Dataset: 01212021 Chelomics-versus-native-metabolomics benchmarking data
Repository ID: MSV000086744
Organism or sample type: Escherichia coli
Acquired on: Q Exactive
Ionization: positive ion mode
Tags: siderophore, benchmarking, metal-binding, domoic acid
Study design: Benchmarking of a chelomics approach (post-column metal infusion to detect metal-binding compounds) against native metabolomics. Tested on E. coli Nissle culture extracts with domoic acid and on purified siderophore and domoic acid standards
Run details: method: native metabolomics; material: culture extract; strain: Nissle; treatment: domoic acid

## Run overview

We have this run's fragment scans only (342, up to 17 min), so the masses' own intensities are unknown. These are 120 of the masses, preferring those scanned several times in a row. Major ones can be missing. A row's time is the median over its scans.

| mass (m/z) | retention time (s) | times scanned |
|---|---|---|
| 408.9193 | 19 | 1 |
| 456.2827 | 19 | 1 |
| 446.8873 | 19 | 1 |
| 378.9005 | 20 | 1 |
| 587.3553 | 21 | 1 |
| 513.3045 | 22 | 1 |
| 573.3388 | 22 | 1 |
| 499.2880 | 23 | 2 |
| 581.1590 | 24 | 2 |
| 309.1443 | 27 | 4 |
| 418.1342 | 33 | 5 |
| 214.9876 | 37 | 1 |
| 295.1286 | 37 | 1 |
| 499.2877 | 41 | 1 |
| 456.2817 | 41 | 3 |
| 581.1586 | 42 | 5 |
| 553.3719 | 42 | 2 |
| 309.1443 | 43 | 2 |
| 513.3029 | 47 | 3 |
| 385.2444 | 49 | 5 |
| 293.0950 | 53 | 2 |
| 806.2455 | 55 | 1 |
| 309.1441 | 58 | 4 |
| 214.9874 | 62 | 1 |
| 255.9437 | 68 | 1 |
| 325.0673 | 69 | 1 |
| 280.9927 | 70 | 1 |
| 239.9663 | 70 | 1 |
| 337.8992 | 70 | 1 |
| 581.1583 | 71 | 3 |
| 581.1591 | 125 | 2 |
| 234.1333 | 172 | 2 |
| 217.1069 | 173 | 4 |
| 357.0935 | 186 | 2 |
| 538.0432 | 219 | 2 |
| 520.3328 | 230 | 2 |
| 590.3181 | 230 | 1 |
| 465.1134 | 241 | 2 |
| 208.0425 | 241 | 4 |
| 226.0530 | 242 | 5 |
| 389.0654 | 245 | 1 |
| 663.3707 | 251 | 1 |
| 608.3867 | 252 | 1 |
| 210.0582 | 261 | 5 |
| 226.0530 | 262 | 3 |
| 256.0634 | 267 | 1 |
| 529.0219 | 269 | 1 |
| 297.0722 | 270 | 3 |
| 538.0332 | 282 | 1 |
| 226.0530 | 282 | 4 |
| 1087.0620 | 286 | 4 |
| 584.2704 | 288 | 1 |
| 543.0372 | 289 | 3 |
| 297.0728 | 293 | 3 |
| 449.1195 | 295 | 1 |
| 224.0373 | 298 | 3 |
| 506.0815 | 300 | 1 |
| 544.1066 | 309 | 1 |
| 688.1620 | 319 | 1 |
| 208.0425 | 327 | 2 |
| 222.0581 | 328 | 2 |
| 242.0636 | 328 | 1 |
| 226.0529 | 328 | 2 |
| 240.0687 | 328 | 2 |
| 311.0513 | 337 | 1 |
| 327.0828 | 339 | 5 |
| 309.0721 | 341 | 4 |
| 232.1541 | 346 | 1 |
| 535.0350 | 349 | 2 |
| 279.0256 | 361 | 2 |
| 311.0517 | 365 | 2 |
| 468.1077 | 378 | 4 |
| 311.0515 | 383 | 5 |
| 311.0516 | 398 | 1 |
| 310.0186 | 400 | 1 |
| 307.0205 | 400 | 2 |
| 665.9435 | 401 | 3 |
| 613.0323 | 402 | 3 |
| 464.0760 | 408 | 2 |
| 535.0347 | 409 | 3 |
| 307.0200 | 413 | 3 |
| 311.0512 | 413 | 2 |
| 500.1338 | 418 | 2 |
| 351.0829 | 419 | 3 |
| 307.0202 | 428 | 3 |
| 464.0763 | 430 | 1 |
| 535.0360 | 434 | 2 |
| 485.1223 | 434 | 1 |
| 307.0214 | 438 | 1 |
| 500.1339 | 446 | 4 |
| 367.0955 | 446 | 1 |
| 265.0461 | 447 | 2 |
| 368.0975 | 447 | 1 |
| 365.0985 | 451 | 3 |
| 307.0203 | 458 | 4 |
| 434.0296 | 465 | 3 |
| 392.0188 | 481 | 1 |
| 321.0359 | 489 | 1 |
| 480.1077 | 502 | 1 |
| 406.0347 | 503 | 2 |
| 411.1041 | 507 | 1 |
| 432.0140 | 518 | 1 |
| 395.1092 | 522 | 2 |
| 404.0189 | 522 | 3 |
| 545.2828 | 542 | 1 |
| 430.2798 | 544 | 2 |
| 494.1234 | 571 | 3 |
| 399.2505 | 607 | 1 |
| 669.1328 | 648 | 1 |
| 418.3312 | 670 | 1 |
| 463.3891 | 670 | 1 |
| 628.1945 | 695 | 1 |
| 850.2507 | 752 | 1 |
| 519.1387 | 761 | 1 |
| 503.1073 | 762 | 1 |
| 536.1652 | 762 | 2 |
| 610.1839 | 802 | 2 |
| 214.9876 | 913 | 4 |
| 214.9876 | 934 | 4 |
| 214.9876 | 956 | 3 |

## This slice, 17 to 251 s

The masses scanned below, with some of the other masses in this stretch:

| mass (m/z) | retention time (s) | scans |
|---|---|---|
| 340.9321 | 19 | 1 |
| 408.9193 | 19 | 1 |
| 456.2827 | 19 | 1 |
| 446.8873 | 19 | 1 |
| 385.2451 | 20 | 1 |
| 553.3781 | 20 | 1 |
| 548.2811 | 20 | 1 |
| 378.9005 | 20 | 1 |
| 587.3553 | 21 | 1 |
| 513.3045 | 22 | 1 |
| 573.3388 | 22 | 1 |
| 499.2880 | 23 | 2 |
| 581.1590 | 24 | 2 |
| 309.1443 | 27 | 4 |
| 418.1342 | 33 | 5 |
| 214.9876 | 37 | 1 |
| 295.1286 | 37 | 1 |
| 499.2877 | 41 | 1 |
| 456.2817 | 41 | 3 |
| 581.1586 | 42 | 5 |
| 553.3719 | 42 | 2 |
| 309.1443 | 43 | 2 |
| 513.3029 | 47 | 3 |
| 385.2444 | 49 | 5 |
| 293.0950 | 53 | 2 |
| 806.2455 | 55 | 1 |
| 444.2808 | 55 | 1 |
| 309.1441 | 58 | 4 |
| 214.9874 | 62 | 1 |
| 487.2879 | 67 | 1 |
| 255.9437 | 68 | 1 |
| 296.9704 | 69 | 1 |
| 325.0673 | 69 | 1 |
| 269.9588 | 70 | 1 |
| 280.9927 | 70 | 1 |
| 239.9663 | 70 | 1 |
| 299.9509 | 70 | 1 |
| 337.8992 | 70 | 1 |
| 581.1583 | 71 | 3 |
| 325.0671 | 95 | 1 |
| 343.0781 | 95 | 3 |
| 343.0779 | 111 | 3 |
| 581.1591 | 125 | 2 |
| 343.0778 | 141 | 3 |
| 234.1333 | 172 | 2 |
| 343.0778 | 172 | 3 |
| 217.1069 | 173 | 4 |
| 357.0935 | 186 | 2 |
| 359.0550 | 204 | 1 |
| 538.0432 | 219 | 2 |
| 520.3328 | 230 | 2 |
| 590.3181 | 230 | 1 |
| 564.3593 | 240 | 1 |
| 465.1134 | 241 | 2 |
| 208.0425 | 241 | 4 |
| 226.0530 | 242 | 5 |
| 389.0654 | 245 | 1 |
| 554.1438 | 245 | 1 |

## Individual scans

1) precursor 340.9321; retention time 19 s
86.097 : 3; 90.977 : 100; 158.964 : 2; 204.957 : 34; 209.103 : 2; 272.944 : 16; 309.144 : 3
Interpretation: Reads as inorganic or metal-containing ion. (p = 0.80)

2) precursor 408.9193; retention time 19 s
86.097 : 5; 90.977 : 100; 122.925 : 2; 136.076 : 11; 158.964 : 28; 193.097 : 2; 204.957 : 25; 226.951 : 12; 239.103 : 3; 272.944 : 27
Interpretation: Reads as inorganic or metal-containing ion. (p = 0.80)

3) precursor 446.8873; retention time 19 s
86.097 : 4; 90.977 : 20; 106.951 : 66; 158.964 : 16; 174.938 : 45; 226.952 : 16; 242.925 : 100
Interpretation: Reads as inorganic or metal-containing ion. (p = 0.80)

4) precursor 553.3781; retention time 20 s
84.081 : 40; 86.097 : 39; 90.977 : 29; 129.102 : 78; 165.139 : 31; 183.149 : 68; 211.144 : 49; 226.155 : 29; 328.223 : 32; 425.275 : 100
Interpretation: By mass alone: 165.139 C10H17N2+, 86.097 C5H12N+, 84.081 C5H10N+. Possible markers: 86.097 (leucine or isoleucine immonium), 84.081 (lysine or pipecolate immonium).

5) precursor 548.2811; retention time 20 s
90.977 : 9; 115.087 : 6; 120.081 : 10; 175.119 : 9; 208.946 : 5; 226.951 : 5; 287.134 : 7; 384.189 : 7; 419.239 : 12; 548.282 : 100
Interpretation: Losses from the precursor: C5H7NO3 to 419.239. By mass alone: 120.081 C8H10N+, 115.087 C5H11N2O+. Possible markers: 120.081 (phenylalanine immonium).

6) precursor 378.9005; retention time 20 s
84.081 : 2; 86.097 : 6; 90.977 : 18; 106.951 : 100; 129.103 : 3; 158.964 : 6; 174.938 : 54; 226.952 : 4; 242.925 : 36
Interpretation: Reads as inorganic or metal-containing ion. (p = 0.80)

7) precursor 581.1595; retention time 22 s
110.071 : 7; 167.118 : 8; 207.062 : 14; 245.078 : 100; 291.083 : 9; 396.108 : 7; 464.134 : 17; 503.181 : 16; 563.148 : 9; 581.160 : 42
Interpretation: Ranked ion formulas (unconfirmed): C29H29N2O9S+, score 0.25.

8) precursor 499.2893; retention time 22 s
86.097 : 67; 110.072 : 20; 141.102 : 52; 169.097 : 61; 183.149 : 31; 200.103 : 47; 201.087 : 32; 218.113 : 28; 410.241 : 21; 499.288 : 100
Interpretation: C22H39N6O7+; most likely C22H38N6O7 as [M+H]+. No structure assigned. (p = 0.86). Likely class: Polypeptides.
Possible structures for C22H38N6O7 [M+H]+ (probability):
- CC(C)CC(NC(=O)C1CCCN1C(=O)C(C)N)C(=O)NC(CCC(N)=O)C(=O)NC(C)C(=O)O (in silico) (0.13)
- something else (0.87)
Peak formulas, by exact mass:
- 499.288 = C22H39N6O7+ precursor
- 410.241 = C19H32N5O5+ loss of C3H7NO2
- 218.113 = C8H16N3O4+
- 201.087 = C8H13N2O4+
- 200.103 = C8H14N3O3+
- 183.149 = C10H19N2O+
- 169.097 = C8H13N2O2+
- 141.102 = C7H13N2O+
- 110.072 = C5H8N3+
- 86.097 = C5H12N+

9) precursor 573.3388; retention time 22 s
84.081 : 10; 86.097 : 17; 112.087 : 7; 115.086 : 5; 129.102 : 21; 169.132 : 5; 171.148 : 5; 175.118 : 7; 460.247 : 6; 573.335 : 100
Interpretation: By mass alone: 115.086 C5H11N2O+, 112.087 C5H10N3+, 86.097 C5H12N+, 84.081 C5H10N+. Possible markers: 86.097 (leucine or isoleucine immonium), 84.081 (lysine or pipecolate immonium).

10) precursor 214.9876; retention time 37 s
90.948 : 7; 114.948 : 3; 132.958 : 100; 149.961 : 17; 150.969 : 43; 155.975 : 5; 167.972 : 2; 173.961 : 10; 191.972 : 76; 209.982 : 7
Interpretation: Reads as inorganic or metal-containing ion. (p = 0.80)

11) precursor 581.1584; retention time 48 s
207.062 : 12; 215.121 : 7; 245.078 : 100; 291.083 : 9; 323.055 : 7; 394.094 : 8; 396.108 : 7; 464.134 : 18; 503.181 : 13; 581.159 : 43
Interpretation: Ranked ion formulas (unconfirmed): C29H29N2O9S+, score 0.14.

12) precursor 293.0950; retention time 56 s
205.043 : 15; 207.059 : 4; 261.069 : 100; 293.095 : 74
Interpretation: Tentative composition C14H17N2O3S+. (p = 0.78).
Possible structures for C14H16N2O3S [M+H]+ (probability):
- COC(=O)C(C)Sc1nccn1-c1cccc(OC)c1 (0.25)
- COC(=O)C(C)Sc1nccn1-c1ccc(OC)cc1 (0.04)
- something else (0.71)
Peak formulas, by exact mass:
- 293.095 = C14H17N2O3S+ precursor
- 261.069 = C13H13N2O2S+ loss of CH4O
- 205.043 = C10H9N2OS+ loss of C4H8O2

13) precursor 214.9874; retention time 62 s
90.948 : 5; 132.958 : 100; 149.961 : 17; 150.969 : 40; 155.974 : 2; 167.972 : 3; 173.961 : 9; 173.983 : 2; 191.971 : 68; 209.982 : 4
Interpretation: Reads as inorganic or metal-containing ion. (p = 0.80)

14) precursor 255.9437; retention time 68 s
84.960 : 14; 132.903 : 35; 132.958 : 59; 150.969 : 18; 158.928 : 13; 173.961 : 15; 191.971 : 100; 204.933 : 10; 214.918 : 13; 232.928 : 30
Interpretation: Reads as inorganic or metal-containing ion. (p = 0.80)

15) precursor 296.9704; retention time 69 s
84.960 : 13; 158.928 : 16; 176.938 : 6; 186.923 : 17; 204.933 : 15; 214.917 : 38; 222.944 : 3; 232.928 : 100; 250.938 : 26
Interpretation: Reads as inorganic or metal-containing ion. (p = 0.80)

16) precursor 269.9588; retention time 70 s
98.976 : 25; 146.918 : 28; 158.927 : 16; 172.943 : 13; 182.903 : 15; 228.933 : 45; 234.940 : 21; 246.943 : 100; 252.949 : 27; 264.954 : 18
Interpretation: Reads as inorganic or metal-containing ion. (p = 0.80)

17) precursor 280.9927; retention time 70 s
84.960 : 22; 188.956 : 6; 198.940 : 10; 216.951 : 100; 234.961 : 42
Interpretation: Reads as inorganic or metal-containing ion. (p = 0.80)

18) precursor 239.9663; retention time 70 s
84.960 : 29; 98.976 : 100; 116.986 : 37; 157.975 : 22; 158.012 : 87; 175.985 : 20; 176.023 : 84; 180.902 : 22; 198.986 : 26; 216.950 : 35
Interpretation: Reads as inorganic or metal-containing ion. (p = 0.80)

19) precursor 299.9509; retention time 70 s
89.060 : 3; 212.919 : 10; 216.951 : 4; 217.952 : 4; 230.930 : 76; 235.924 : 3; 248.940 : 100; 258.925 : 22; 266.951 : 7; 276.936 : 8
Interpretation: Reads as inorganic or metal-containing ion. (p = 0.80)

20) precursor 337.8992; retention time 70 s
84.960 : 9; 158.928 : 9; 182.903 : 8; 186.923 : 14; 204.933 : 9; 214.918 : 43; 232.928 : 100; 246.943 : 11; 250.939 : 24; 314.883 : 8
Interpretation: Reads as inorganic or metal-containing ion. (p = 0.80)

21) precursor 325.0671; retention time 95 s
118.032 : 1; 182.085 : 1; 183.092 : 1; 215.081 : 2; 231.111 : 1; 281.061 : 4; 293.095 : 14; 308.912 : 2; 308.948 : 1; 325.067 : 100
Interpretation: Tentative composition C14H17N2O3S2+. This ion alone may not settle the call. (p = 0.70).
Peak formulas, by exact mass:
- 325.067 = C14H17N2O3S2+ precursor
- 293.095 = C14H17N2O3S+ loss of S
- 215.081 = C12H11N2O2+
- 183.092 = C12H11N2+
- 118.032 = C4H8NOS+

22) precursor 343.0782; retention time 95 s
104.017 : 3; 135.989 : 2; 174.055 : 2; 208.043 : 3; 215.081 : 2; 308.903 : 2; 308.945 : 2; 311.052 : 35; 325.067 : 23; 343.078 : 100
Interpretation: C14H19N2O4S2+; most likely C14H18N2O4S2 as [M+H]+. No structure assigned. (p = 0.74).
Peak formulas, by exact mass:
- 343.078 = C14H19N2O4S2+ precursor
- 325.067 = C14H17N2O3S2+ loss of H2O
- 311.052 = C13H15N2O3S2+ loss of CH4O
- 215.081 = C12H11N2O2+
- 208.043 = C10H10NO2S+
- 174.055 = C10H8NO2+
- 135.989 = C3H6NOS2+
- 104.017 = C3H6NOS+

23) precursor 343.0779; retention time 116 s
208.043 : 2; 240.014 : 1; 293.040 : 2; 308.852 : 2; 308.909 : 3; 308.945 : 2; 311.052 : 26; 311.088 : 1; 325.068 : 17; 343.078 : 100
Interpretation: C14H19N2O4S2+; most likely C14H18N2O4S2 as [M+H]+. No structure assigned. (p = 0.71).
Peak formulas, by exact mass:
- 343.078 = C14H19N2O4S2+ precursor
- 325.068 = C14H17N2O3S2+ loss of H2O
- 311.052 = C13H15N2O3S2+ loss of CH4O
- 293.040 = C13H13N2O2S2+
- 208.043 = C10H10NO2S+

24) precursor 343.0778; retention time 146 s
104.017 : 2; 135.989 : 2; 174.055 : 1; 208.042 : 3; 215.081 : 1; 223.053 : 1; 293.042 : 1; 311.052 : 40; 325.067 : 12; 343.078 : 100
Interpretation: C14H19N2O4S2+; most likely C14H18N2O4S2 as [M+H]+. No structure assigned. (p = 0.74).
Peak formulas, by exact mass:
- 343.078 = C14H19N2O4S2+ precursor
- 325.067 = C14H17N2O3S2+ loss of H2O
- 311.052 = C13H15N2O3S2+ loss of CH4O
- 208.042 = C10H10NO2S+
- 135.989 = C3H6NOS2+
- 104.017 = C3H6NOS+

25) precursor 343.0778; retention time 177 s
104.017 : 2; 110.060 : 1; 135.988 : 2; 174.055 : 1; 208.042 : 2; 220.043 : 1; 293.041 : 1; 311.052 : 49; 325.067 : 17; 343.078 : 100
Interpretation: C14H19N2O4S2+; most likely C14H18N2O4S2 as [M+H]+. No structure assigned. (p = 0.74).
Peak formulas, by exact mass:
- 343.078 = C14H19N2O4S2+ precursor
- 325.067 = C14H17N2O3S2+ loss of H2O
- 311.052 = C13H15N2O3S2+ loss of CH4O
- 208.042 = C10H10NO2S+

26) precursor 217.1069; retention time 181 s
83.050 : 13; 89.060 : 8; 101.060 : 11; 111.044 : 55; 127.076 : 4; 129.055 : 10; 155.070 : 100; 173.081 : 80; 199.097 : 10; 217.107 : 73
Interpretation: [M+H]+ of C10H16O5; best candidate, uncertain: Lactone G (AA-DEG), O=C1CCCCC(=O)OCCOCCO1. (p = 0.62).
Possible structures for C10H16O5 [M+H]+ (probability):
- Lactone G (AA-DEG), O=C1CCCCC(=O)OCCOCCO1 (0.62)
- something else (0.38)
Peak formulas, by exact mass:
- 217.107 = C10H17O5+ precursor
- 199.097 = C10H15O4+ loss of H2O
- 173.081 = C8H13O4+ loss of C2H4O
- 155.070 = C8H11O3+ loss of C2H6O2
- 129.055 = C6H9O3+ loss of C4H8O2
- 111.044 = C6H7O2+
- 101.060 = C5H9O2+
- 89.060 = C4H9O2+
- 83.050 = C5H7O+

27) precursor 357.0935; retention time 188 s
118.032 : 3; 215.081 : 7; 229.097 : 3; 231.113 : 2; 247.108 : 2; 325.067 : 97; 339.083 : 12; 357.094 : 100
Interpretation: C15H21N2O4S2+; most likely C15H20N2O4S2 as [M+H]+. No structure assigned. (p = 0.71).
Possible structures for C15H20N2O4S2 [M+H]+ (probability):
- bisdethiobis(methylthio)gliotoxin, CSC1(CO)C(=O)N2C3C(=CC=CC3O)CC2(SC)C(=O)N1C (0.07)
- COCCN1C(=S)N(c2ccccc2OC)C2CS(=O)(=O)CC21 (0.04)
- something else (0.89)
Peak formulas, by exact mass:
- 357.094 = C15H21N2O4S2+ precursor
- 339.083 = C15H19N2O3S2+ loss of H2O
- 325.067 = C14H17N2O3S2+ loss of CH4O
- 215.081 = C12H11N2O2+

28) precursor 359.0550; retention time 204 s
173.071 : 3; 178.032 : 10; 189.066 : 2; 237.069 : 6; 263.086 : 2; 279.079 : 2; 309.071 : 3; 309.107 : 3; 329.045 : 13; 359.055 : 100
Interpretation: Losses from the precursor: CH2O to 329.045. Ranked ion formulas (unconfirmed): C13H15N2O8S+, score 0.66. If right, neutral C13H14N2O8S, [M+H]+. Under C13H15N2O8S+: assigned ions: 329.045 C12H13N2O7S+, 309.071 C13H13N2O7+, 237.069 C11H13N2O2S+, 189.066 C10H9N2O2+, 178.032 C9H8NOS+, 173.071 C10H9N2O+.

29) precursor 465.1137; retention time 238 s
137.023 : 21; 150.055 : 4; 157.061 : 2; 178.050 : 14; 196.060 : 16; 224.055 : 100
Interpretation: [M+H]+ of C20H20N2O11; best candidate, uncertain: 2,3-dihydroxy-N-benzoylserine dimer, O=C(NC(COC(=O)C(CO)NC(=O)c1cccc(O)c1O)C(=O)O)c1cccc(O)c1O. (p = 0.58).
Possible structures for C20H20N2O11 [M+H]+ (probability):
- 2,3-dihydroxy-N-benzoylserine dimer, O=C(NC(COC(=O)C(CO)NC(=O)c1cccc(O)c1O)C(=O)O)c1cccc(O)c1O (0.58)
- something else (0.42)
Peak formulas, by exact mass:
- 224.055 = C10H10NO5+
- 196.060 = C9H10NO4+
- 178.050 = C9H8NO3+
- 150.055 = C8H8NO2+
- 137.023 = C7H5O3+

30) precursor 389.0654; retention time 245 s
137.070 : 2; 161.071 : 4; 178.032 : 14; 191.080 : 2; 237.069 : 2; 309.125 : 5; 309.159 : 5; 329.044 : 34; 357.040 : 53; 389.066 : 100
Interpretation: Losses from the precursor: CH4O to 357.040, C2H4O2 to 329.044. Ranked ion formulas (unconfirmed): C14H17N2O9S+, score 0.78. If right, neutral C14H16N2O9S, [M+H]+. Under C14H17N2O9S+: assigned ions: 357.040 C13H13N2O8S+, 329.044 C12H13N2O7S+, 237.069 C11H13N2O2S+, 178.032 C9H8NOS+, 161.071 C9H9N2O+, 137.070 C7H9N2O+.

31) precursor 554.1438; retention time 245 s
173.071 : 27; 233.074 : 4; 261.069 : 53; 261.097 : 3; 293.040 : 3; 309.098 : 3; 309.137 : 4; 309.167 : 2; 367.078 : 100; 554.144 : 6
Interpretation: Ranked ion formulas (unconfirmed): C23H28N3O11S+, score 0.14.

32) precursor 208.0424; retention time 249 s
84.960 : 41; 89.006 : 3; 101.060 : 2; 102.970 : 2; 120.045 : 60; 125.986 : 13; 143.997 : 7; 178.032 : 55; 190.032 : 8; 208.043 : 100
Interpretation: C10H10NO2S+; most likely C10H9NO2S as [M+H]+. No structure assigned. (p = 0.86).
Possible structures for C10H9NO2S [M+H]+ (probability):
- 2-(2-hydroxyphenyl)-4,5-dihydro-1,3-thiazole-4-carbaldehyde, O=CC1CSC(c2ccccc2O)=N1 (0.10)
- 2-[5-(hydroxymethyl)-1,3-thiazol-2-yl]phenol, OCc1cnc(-c2ccccc2O)s1 (0.07)
- something else (0.83)
Peak formulas, by exact mass:
- 208.043 = C10H10NO2S+ precursor
- 190.032 = C10H8NOS+ loss of H2O
- 178.032 = C9H8NOS+ loss of CH2O
- 120.045 = C7H6NO+ loss of C3H4OS
- 89.006 = C3H5OS+

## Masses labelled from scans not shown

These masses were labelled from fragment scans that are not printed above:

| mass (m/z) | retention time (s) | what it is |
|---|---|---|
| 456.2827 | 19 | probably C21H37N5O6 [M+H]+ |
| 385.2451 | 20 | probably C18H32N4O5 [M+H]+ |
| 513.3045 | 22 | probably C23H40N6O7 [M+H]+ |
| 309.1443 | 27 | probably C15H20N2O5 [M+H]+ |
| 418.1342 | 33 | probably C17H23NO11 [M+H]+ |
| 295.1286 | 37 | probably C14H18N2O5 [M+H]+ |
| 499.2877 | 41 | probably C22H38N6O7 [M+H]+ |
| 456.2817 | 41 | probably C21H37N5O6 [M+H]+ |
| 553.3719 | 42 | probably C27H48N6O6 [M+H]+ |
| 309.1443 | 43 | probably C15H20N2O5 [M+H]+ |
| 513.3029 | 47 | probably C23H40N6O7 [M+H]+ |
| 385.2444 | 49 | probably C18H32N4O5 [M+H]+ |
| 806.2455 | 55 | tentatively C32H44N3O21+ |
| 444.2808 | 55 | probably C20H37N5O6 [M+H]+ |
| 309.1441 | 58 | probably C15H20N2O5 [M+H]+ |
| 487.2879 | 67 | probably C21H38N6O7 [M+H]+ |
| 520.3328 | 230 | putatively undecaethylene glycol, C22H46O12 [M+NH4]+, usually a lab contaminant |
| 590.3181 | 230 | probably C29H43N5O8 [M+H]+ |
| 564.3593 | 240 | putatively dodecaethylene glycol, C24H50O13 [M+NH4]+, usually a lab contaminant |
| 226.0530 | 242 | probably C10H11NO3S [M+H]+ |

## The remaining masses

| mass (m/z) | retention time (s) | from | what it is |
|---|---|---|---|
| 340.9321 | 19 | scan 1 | probably an inorganic or metal-containing ion |
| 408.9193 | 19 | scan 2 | probably an inorganic or metal-containing ion |
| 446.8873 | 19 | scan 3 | probably an inorganic or metal-containing ion |
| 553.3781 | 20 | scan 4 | not assigned |
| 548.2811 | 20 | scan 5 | not assigned |
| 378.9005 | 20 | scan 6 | probably an inorganic or metal-containing ion |
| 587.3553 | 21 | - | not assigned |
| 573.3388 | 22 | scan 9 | not assigned |
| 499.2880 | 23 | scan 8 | probably C22H38N6O7 [M+H]+ |
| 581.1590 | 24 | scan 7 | not assigned |
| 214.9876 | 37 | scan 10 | probably an inorganic or metal-containing ion |
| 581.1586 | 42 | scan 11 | not assigned |
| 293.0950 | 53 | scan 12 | tentatively C14H17N2O3S+ |
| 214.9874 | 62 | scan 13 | probably an inorganic or metal-containing ion |
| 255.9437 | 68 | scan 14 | probably an inorganic or metal-containing ion |
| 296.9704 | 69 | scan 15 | probably an inorganic or metal-containing ion |
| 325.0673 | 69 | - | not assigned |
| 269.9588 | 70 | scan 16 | probably an inorganic or metal-containing ion |
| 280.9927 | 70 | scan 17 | probably an inorganic or metal-containing ion |
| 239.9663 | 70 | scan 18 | probably an inorganic or metal-containing ion |
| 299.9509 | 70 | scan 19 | probably an inorganic or metal-containing ion |
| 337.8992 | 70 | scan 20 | probably an inorganic or metal-containing ion |
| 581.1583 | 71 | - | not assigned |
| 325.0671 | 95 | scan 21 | tentatively C14H17N2O3S2+ |
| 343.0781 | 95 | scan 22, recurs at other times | probably C14H18N2O4S2 [M+H]+ (perhaps background, or a peak's tail) |
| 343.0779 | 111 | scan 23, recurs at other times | probably C14H18N2O4S2 [M+H]+ (perhaps background, or a peak's tail) |
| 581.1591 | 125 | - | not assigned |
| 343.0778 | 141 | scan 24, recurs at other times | probably C14H18N2O4S2 [M+H]+ (perhaps background, or a peak's tail) |
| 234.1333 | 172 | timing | probably [M+NH4]+ of the molecule that gives 217.1069 (tentatively Lactone G (AA-DEG)), usually a lab contaminant |
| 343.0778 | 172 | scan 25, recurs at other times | probably C14H18N2O4S2 [M+H]+ (perhaps background, or a peak's tail) |
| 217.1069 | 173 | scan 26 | tentatively Lactone G (AA-DEG), C10H16O5 [M+H]+, usually a lab contaminant |
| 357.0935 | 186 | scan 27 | probably C15H20N2O4S2 [M+H]+ |
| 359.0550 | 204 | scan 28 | not assigned |
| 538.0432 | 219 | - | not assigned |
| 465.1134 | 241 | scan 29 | tentatively 2,3-dihydroxy-N-benzoylserine dimer, C20H20N2O11 [M+H]+ |
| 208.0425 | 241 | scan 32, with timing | probably [M+H-H2O]+ of the molecule that gives 226.0530 (C10H11NO3S) |
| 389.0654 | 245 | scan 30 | not assigned |
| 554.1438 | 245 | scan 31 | not assigned |

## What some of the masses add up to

- At 173 s, 2 masses probably come from one molecule, tentatively Lactone G (AA-DEG) (C10H16O5), usually a lab contaminant: 217.1069 [M+H]+ and 234.1333 [M+NH4]+.
- At 242 s, 2 masses probably come from one molecule, C10H11NO3S: 226.0530 [M+H]+ and 208.0425 [M+H-H2O]+.